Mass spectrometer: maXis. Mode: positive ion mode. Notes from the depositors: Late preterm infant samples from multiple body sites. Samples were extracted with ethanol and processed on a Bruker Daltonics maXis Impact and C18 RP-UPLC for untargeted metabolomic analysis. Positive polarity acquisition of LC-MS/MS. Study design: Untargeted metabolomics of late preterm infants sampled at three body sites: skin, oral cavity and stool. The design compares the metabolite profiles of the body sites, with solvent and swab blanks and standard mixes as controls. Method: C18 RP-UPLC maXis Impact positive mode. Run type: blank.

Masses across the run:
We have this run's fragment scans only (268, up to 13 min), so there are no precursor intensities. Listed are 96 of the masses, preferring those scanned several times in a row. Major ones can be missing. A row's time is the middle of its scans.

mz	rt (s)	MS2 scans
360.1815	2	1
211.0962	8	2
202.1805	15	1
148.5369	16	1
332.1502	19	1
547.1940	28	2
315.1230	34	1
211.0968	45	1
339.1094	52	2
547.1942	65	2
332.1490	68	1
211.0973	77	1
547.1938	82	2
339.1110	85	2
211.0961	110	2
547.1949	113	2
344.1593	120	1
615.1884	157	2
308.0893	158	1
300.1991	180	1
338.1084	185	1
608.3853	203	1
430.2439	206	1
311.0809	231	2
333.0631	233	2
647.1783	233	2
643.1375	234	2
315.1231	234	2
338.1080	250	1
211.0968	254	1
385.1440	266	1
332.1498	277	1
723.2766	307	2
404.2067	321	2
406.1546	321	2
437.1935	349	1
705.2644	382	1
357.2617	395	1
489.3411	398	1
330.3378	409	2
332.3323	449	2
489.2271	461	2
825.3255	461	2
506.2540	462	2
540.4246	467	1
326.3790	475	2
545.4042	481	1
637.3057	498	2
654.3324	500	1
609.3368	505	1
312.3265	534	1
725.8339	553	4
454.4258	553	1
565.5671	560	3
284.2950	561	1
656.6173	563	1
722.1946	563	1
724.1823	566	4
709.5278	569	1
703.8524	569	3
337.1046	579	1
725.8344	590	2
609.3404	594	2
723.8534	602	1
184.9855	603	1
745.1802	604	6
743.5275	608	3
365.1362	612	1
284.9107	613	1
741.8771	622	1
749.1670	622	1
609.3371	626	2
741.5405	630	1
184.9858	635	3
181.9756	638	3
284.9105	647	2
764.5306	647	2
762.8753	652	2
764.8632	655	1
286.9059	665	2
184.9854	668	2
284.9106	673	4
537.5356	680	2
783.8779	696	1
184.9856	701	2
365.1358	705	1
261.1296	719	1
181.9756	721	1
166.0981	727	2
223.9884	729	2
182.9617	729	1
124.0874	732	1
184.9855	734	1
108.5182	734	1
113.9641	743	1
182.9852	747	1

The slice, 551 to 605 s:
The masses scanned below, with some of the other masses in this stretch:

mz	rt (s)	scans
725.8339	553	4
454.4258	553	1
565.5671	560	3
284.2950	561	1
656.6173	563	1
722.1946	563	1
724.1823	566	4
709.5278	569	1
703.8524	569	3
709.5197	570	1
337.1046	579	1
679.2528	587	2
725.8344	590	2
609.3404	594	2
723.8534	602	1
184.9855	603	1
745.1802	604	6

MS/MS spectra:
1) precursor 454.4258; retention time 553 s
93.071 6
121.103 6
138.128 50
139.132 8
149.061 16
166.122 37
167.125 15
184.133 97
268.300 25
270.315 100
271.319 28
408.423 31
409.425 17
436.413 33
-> [M+H]+ of C28H55NO3; a weak lead is 10-(octadecylamino)-10-oxodecanoic acid, CCCCCCCCCCCCCCCCCCNC(=O)CCCCCCCCC(=O)O or something close to it. Class: Fatty Acyls.
Peaks: 93.071 = C7H9+; 121.103 = C9H13+; 138.128 = C9H16N+; 166.122 = C10H16NO+; 184.133 = C10H18NO2+; 268.300 = C18H38N+; 270.315 = C18H40N+; 408.423 = C27H54NO+ (CH2O2 lost); 436.413 = C28H54NO2+ (H2O lost)

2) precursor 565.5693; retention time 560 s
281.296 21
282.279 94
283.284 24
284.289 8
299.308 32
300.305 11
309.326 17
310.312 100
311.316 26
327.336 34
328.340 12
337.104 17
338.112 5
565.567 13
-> Likely N-[2-(hexadecanoylamino)ethyl]octadecanamide, CCCCCCCCCCCCCCCCCC(=O)NCCNC(=O)CCCCCCCCCCCCCCC or a close isomer (C36H72N2O2, [M+H]+). Class: Fatty Acyls.
Peaks: 281.296 = C18H37N2+; 282.279 = C18H36NO+; 299.308 = C18H39N2O+; 309.326 = C20H41N2+; 310.312 = C20H40NO+; 327.336 = C20H43N2O+; 565.567 = C36H73N2O2+ precursor

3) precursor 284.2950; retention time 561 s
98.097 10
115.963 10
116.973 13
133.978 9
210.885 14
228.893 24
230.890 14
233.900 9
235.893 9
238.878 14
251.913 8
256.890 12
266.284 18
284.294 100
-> Ion formula C18H38NO+; adduct and structure open. May be an in-source fragment.

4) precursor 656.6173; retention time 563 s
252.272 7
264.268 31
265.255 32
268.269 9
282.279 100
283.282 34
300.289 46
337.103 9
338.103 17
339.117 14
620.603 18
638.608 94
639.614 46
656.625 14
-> A weak lead: Cer 40:0;O4, C40H81NO5, [M+H]+.
Peaks: 252.272 = C17H34N+; 264.268 = C18H34N+; 265.255 = C18H33O+; 282.279 = C18H36NO+; 300.289 = C18H38NO2+; 620.603 = C40H78NO3+ (2 H2O lost); 638.608 = C40H80NO4+ (H2O lost); 656.625 = C40H82NO5+ precursor

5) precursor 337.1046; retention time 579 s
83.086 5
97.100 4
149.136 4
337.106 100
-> Tentative composition C18H18NaO5+. A better scan would help confirm this.
Peaks: 83.086 = C6H11+; 97.100 = C7H13+; 337.106 = C18H18NaO5+ precursor

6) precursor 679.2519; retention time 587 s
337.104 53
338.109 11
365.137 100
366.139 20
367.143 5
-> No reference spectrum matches. Ranked ion formulas (unconfirmed): C33H44O13P+ 0.19.

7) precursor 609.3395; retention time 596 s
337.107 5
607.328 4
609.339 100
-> Tentative composition C34H50NaO8+. A better scan would help confirm this.
Peaks: 337.107 = C18H18NaO5+; 609.339 = C34H50NaO8+ precursor

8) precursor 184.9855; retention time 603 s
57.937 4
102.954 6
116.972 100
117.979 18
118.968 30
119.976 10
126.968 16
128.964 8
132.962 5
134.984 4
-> Likely inorganic or metal-containing ion.

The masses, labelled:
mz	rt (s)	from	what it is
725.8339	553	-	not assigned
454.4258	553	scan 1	tentatively 10-(octadecylamino)-10-oxodecanoic acid or an isomer, C28H55NO3 [M+H]+, usually a lab contaminant
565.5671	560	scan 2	likely N-[2-(hexadecanoylamino)ethyl]octadecanamide or an isomer, C36H72N2O2 [M+H]+, usually a lab contaminant
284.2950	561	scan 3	probably C18H38NO+
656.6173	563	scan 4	tentatively Cer 40:0;O4, C40H81NO5 [M+H]+
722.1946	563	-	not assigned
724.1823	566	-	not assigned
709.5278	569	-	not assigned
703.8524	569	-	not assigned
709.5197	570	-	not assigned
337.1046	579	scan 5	tentatively C18H18NaO5+
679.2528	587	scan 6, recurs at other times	not assigned (perhaps background, or a peak's tail)
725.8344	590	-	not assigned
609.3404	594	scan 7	tentatively C34H50NaO8+
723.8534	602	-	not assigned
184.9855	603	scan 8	probably an inorganic or metal-containing ion
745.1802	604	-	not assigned